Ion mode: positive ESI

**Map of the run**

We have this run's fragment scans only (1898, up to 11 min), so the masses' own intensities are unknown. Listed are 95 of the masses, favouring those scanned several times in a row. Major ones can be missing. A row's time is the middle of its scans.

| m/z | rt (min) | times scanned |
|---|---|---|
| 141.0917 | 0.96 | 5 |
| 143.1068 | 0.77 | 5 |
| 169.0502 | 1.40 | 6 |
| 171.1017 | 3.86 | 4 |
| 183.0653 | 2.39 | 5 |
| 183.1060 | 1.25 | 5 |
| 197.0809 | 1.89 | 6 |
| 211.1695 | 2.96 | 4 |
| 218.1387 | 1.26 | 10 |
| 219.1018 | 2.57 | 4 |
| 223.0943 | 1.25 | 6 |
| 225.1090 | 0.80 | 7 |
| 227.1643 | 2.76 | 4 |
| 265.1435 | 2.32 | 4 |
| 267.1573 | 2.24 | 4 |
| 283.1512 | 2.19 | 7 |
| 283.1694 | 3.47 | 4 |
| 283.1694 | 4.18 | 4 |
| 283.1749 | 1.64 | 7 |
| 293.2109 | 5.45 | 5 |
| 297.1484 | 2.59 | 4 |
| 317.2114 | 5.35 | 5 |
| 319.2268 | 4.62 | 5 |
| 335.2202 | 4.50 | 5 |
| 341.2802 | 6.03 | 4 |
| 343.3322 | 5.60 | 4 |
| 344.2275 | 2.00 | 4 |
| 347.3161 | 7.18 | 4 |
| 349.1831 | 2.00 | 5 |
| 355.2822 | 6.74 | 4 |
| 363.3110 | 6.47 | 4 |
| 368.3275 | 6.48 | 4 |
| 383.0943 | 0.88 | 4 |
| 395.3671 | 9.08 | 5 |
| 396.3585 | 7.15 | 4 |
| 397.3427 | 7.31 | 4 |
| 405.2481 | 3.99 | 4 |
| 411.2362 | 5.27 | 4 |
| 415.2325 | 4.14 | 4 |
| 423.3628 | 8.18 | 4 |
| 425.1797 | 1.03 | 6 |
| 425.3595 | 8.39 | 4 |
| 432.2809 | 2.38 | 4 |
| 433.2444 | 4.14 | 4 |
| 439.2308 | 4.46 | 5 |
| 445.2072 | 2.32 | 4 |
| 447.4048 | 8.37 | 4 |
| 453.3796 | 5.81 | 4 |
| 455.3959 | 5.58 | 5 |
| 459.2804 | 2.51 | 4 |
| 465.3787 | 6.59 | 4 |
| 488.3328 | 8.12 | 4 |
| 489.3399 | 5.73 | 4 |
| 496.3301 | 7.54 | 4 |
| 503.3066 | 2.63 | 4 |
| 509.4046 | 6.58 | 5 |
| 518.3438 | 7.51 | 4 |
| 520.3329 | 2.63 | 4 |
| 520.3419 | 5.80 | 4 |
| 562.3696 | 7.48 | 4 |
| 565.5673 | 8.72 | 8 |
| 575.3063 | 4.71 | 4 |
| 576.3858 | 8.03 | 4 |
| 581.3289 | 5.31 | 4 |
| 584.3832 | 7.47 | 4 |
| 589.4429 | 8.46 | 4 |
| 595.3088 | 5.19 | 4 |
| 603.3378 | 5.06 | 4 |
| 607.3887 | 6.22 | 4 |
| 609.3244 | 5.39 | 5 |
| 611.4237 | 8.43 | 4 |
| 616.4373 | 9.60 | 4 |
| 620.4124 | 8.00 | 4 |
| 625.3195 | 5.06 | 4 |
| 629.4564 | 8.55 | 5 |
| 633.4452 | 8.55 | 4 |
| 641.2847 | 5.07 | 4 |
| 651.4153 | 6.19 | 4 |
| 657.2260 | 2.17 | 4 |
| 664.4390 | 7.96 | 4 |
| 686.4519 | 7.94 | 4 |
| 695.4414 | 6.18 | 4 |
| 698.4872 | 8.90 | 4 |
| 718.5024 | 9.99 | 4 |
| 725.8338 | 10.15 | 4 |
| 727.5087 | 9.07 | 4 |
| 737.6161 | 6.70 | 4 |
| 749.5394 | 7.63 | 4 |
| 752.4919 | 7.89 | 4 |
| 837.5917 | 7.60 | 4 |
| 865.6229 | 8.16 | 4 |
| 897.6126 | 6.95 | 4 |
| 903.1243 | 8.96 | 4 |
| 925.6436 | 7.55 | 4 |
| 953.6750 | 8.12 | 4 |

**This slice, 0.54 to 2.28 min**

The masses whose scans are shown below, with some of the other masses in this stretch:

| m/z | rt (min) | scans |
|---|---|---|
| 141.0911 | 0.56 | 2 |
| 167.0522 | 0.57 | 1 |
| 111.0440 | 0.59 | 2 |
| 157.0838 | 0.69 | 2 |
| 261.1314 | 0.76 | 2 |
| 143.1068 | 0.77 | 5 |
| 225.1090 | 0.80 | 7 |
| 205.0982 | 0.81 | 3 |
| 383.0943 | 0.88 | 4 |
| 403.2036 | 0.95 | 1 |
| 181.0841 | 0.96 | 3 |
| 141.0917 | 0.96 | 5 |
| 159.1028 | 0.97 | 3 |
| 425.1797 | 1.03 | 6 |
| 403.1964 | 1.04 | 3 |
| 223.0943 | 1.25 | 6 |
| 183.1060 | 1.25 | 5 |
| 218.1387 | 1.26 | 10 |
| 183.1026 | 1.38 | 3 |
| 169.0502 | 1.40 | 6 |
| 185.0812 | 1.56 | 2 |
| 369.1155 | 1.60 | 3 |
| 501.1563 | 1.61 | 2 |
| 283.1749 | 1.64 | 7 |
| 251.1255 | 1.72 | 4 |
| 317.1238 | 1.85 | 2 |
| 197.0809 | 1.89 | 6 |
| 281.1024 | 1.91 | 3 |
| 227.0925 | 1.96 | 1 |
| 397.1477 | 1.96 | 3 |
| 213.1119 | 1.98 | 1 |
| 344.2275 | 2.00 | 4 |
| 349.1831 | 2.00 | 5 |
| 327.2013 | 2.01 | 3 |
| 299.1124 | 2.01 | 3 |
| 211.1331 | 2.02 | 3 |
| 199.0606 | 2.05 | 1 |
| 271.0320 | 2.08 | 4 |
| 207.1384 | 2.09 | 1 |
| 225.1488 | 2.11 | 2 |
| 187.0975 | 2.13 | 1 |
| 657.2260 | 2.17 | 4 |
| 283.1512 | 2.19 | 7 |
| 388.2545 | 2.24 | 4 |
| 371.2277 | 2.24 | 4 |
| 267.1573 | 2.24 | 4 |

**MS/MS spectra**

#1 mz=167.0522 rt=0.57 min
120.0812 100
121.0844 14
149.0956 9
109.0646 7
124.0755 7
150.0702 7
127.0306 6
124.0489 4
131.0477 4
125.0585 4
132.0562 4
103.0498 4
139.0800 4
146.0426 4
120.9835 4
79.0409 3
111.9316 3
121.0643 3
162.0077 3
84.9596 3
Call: Fragments with one fitting formula: 109.0646 C7H9O+.

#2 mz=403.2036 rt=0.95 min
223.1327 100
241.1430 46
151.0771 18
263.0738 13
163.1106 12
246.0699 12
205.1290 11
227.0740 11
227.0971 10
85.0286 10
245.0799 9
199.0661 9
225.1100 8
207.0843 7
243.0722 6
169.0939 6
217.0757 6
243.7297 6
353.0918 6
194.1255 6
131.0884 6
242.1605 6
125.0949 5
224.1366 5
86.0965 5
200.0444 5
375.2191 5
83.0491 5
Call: Fragments with one fitting formula: 86.0965 C5H12N+, 85.0286 C4H5O2+.

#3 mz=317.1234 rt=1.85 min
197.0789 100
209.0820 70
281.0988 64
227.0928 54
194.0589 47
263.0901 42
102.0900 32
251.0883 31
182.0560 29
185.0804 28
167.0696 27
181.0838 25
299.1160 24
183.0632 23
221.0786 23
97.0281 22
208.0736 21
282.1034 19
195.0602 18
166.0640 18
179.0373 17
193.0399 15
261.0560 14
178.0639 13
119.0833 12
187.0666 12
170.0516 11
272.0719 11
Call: Tentative composition C14H21O8+. This scan alone may not settle the call.

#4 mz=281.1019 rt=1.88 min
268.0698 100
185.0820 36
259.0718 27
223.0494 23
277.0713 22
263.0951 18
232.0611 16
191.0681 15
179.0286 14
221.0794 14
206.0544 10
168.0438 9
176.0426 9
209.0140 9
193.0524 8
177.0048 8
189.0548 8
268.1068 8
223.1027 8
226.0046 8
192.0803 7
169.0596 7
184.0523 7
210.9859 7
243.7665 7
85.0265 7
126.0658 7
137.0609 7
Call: Composition C14H17O6+; not identified further. This scan alone may not settle the call. Much of the strong signal is not assigned to this ion.

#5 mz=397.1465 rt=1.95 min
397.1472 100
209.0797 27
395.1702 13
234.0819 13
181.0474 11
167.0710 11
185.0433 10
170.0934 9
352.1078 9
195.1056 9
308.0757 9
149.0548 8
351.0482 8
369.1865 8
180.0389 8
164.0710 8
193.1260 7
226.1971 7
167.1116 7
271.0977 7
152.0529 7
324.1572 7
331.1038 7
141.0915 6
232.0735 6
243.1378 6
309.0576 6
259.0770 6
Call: Tentative composition C17H26NaO9+. This scan alone may not settle the call.

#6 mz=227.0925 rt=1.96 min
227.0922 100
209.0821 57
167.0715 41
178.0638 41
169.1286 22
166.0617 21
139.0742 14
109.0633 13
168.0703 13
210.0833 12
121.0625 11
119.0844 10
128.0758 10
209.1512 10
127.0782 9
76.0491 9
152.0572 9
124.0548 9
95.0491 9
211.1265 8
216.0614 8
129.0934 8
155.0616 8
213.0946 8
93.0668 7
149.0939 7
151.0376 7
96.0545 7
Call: Tentative composition C11H15O5+. This scan alone may not settle the call.

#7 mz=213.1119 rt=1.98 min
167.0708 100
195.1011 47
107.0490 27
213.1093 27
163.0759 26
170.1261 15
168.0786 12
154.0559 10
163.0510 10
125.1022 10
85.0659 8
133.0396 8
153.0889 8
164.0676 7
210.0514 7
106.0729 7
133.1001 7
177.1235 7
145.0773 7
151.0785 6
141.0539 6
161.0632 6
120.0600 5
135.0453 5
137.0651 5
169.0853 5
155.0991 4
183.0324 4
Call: Likely formula C11H16O4 ([M+H]+, ion C11H17O4+). Estimated probability 0.80.
Ranked candidates for C11H16O4 [M+H]+:
  4-(3-hydroxypropyl)-2,6-dimethoxyphenol, COc1cc(CCCO)cc(OC)c1O: 0.12
  5-(3-Hydroxypropyl)-2,3-dimethoxyphenol, COc1cc(CCCO)cc(O)c1OC: 0.05
  COc1cc(=O)oc(C)c1CCCCO (in silico): 0.03
  something else: 0.80
Assigned peaks:
  m/z 107.0490 C7H7O+ (C4H10O3 lost)
  m/z 133.1001 C10H13+ (CH4O4 lost)
  m/z 141.0539 C7H9O3+ (C4H8O lost)
  m/z 163.0759 C10H11O2+
  m/z 167.0708 C9H11O3+ (C2H6O lost)
  m/z 168.0786 C9H12O3+•
  m/z 169.0853 C9H13O3+ (C2H4O lost)
  m/z 195.1011 C11H15O3+ (H2O lost)
  m/z 213.1093 C11H17O4+ (precursor)

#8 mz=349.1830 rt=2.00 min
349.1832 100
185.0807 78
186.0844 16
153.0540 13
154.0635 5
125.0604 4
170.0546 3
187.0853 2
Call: Tentatively heptaethylene glycol, OCCOCCOCCOCCOCCOCCOCCO (C14H30O8, [M+Na]+). This ion alone may not settle the call. Estimated probability 0.53.
Assigned peaks:
  m/z 125.0604 C7H9O2+
  m/z 153.0540 C8H9O3+
  m/z 185.0807 C9H13O4+
  m/z 349.1832 C14H30NaO8+ (precursor)

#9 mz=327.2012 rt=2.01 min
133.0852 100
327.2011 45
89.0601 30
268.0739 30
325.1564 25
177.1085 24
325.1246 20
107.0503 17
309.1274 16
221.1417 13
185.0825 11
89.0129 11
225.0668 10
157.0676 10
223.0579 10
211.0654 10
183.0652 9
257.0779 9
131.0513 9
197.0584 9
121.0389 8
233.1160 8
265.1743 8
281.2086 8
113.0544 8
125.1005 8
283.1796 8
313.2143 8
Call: Appears at about the same time as scan 8, and together they fit one molecule, C14H30O8, as [M+Na]+ there and [M+H]+ here. Tentatively heptaethylene glycol, OCCOCCOCCOCCOCCOCCOCCO (C14H30O8, [M+H]+).

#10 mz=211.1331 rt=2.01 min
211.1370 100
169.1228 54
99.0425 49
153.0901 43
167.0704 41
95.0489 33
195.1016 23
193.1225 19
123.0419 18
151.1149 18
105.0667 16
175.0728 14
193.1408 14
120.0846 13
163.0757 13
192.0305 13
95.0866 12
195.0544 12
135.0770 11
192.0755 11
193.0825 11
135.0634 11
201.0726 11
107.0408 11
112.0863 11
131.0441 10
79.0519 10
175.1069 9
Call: Losses from the precursor: H2O to 193.1225, C2H2O to 169.1228. Fragments with one fitting formula: 167.0704 C9H11O3+, 95.0489 C6H7O+.

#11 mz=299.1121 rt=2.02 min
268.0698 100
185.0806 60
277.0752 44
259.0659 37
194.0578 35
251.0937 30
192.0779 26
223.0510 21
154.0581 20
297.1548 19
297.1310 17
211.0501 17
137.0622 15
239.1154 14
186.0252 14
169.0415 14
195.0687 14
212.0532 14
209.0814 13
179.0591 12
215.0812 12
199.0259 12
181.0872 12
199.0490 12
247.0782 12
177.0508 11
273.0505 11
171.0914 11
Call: Tentative composition C14H19O7+. This ion alone may not settle the call. Much of the strong signal is not assigned to this ion.

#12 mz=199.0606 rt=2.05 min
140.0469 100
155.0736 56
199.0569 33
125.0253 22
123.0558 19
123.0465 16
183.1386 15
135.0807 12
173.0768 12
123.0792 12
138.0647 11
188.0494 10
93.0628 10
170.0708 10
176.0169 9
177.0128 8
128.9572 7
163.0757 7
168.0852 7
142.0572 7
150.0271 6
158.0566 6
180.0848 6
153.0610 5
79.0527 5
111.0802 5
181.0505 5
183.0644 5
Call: Tentatively Syringic acid, COc1cc(C(=O)O)cc(OC)c1O (C9H10O5, [M+H]+).

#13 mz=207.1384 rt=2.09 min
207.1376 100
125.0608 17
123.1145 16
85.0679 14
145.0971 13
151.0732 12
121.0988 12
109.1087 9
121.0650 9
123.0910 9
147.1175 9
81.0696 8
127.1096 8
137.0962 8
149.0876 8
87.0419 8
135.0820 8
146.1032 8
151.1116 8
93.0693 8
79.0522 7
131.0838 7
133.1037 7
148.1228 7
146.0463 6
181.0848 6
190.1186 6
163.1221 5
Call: Composition C13H19O2+; not identified further. This scan alone may not settle the call.

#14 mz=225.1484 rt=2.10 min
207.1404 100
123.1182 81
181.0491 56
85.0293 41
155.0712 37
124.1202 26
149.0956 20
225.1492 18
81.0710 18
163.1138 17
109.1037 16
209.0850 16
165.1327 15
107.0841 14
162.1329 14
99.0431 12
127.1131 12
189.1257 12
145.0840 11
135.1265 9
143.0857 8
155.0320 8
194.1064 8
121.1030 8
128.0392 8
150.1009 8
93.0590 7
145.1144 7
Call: Composition C13H21O3+; not identified further. This scan alone may not settle the call.

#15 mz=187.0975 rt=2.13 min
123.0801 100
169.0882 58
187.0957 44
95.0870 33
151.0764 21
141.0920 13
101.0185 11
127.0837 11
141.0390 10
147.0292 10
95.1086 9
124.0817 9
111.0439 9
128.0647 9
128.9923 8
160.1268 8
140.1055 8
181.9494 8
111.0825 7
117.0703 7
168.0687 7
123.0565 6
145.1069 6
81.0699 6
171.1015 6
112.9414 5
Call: Composition C9H15O4+; not identified further. This scan alone may not settle the call.

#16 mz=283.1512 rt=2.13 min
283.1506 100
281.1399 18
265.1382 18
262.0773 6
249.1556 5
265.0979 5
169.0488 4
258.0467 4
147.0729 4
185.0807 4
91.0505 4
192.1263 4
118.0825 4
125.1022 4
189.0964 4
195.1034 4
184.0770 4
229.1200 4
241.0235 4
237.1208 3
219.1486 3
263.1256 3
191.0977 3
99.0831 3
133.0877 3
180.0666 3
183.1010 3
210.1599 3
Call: Tentative composition C13H24NaO5+. This scan alone may not settle the call.

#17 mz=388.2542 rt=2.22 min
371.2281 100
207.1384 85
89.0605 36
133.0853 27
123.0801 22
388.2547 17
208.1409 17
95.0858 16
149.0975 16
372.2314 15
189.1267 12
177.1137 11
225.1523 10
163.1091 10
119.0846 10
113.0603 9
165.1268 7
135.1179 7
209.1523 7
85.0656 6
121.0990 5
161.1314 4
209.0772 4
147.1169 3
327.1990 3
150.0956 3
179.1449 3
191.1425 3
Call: [M+NH4]+ of C16H34O9, probably Octaethylene glycol, OCCOCCOCCOCCOCCOCCOCCOCCO. Estimated probability 0.82.
Ranked candidates for C16H34O9 [M+NH4]+:
  Octaethylene glycol, OCCOCCOCCOCCOCCOCCOCCOCCO: 0.82
  something else: 0.18
Assigned peaks:
  m/z 85.0656 C5H9O+
  m/z 89.0605 C4H9O2+ (piece *CCOCCO)
  m/z 95.0858 C7H11+
  m/z 113.0603 C6H9O2+
  m/z 119.0846 C9H11+
  m/z 123.0801 C8H11O+
  m/z 133.0853 C6H13O3+ (piece *CCOCCOCCO)
  m/z 161.1314 C12H17+
  m/z 165.1268 C11H17O+
  m/z 177.1137 C11H15NO+•
  m/z 189.1267 C13H17O+
  m/z 207.1384 C13H19O2+
  m/z 209.1523 C13H21O2+
  m/z 371.2281 C16H35O9+ (NH3 lost)
  m/z 388.2547 C16H38NO9+ (precursor)

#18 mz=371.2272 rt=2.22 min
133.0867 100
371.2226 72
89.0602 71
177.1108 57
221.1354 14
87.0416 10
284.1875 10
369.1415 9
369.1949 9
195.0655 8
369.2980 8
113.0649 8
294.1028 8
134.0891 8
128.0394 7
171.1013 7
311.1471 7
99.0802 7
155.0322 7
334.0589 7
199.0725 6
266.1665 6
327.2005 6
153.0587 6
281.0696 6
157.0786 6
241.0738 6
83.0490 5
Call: Appears at about the same time as scan 17, and together they fit one molecule, C16H34O9, as [M+NH4]+ there and [M+H]+ here. Going by this scan only: Fragments with one fitting formula: 171.1013 C9H15O3+, 99.0802 C6H11O+, 89.0602 C4H9O2+, 83.0490 C5H7O+.

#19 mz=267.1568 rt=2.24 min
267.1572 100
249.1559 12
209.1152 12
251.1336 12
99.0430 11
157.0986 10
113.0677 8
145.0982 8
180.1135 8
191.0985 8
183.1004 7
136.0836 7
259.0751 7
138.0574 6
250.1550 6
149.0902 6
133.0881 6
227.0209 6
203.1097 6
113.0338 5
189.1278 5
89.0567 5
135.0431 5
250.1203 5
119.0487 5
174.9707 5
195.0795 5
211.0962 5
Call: Tentative composition C13H24NaO4+. This scan alone may not settle the call.

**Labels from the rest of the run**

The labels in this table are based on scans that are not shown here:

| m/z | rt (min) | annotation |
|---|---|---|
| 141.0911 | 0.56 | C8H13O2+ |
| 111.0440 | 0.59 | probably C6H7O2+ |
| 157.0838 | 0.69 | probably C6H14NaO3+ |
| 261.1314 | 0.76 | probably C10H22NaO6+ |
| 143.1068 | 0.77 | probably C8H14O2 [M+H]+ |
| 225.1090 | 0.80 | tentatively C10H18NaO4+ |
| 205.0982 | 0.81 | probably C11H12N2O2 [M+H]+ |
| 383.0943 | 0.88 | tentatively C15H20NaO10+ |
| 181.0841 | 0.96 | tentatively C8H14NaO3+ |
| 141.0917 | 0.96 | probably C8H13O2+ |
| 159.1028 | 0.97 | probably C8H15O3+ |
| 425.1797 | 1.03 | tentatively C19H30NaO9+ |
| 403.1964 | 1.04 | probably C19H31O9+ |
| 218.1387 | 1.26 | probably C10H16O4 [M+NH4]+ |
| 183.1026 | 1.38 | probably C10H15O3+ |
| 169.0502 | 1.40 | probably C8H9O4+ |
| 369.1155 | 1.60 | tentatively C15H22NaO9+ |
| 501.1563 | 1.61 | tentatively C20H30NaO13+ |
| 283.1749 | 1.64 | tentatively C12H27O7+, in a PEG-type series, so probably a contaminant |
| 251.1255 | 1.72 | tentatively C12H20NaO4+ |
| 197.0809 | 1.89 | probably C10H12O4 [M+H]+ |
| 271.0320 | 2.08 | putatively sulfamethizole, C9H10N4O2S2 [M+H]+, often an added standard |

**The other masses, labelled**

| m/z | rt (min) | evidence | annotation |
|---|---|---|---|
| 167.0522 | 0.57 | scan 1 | unassigned |
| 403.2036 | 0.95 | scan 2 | unassigned |
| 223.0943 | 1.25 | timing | probably [M+Na]+ of the molecule that gives 218.1387 (C10H16O4) |
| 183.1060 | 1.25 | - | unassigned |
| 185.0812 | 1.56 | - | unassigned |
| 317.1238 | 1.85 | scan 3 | tentatively C14H21O8+ |
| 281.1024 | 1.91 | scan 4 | probably C14H17O6+ (the spectrum may be mixed) |
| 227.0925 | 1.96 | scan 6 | tentatively C11H15O5+ |
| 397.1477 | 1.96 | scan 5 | tentatively C17H26NaO9+ |
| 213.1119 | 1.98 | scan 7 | probably C11H16O4 [M+H]+ |
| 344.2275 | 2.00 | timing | probably [M+NH4]+ of the molecule that gives 327.2013 (tentatively heptaethylene glycol), usually a lab contaminant |
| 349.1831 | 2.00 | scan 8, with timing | probably [M+Na]+ of the molecule that gives 327.2013 (tentatively heptaethylene glycol), usually a lab contaminant |
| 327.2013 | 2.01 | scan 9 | tentatively heptaethylene glycol, C14H30O8 [M+H]+, usually a lab contaminant |
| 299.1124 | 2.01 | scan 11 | tentatively C14H19O7+ (the spectrum may be mixed) |
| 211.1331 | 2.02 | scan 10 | unassigned |
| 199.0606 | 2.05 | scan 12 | tentatively Syringic acid, C9H10O5 [M+H]+ |
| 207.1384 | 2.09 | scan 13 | probably C13H19O2+ |
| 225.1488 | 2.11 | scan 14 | probably C13H21O3+ |
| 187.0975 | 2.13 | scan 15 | probably C9H15O4+ |
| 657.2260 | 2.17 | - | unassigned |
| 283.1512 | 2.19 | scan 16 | tentatively C13H24NaO5+ |
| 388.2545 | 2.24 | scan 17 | likely Octaethylene glycol, C16H34O9 [M+NH4]+, usually a lab contaminant |
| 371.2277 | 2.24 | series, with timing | probably [M+H]+ of the molecule that gives 388.2545 (likely Octaethylene glycol), usually a lab contaminant |
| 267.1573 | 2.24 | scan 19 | tentatively C13H24NaO4+ |

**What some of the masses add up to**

- At 1.26 min, 2 masses probably come from one molecule, C10H16O4: 218.1387 [M+NH4]+ and 223.0943 [M+Na]+.
- At 2.01 min, 3 masses probably come from one molecule, tentatively heptaethylene glycol (C14H30O8), usually a lab contaminant: 327.2013 [M+H]+, 349.1831 [M+Na]+ and 344.2275 [M+NH4]+.
- At 2.24 min, 2 masses probably come from one molecule, likely Octaethylene glycol (C16H34O9), usually a lab contaminant: 388.2545 [M+NH4]+ and 371.2277 [M+H]+.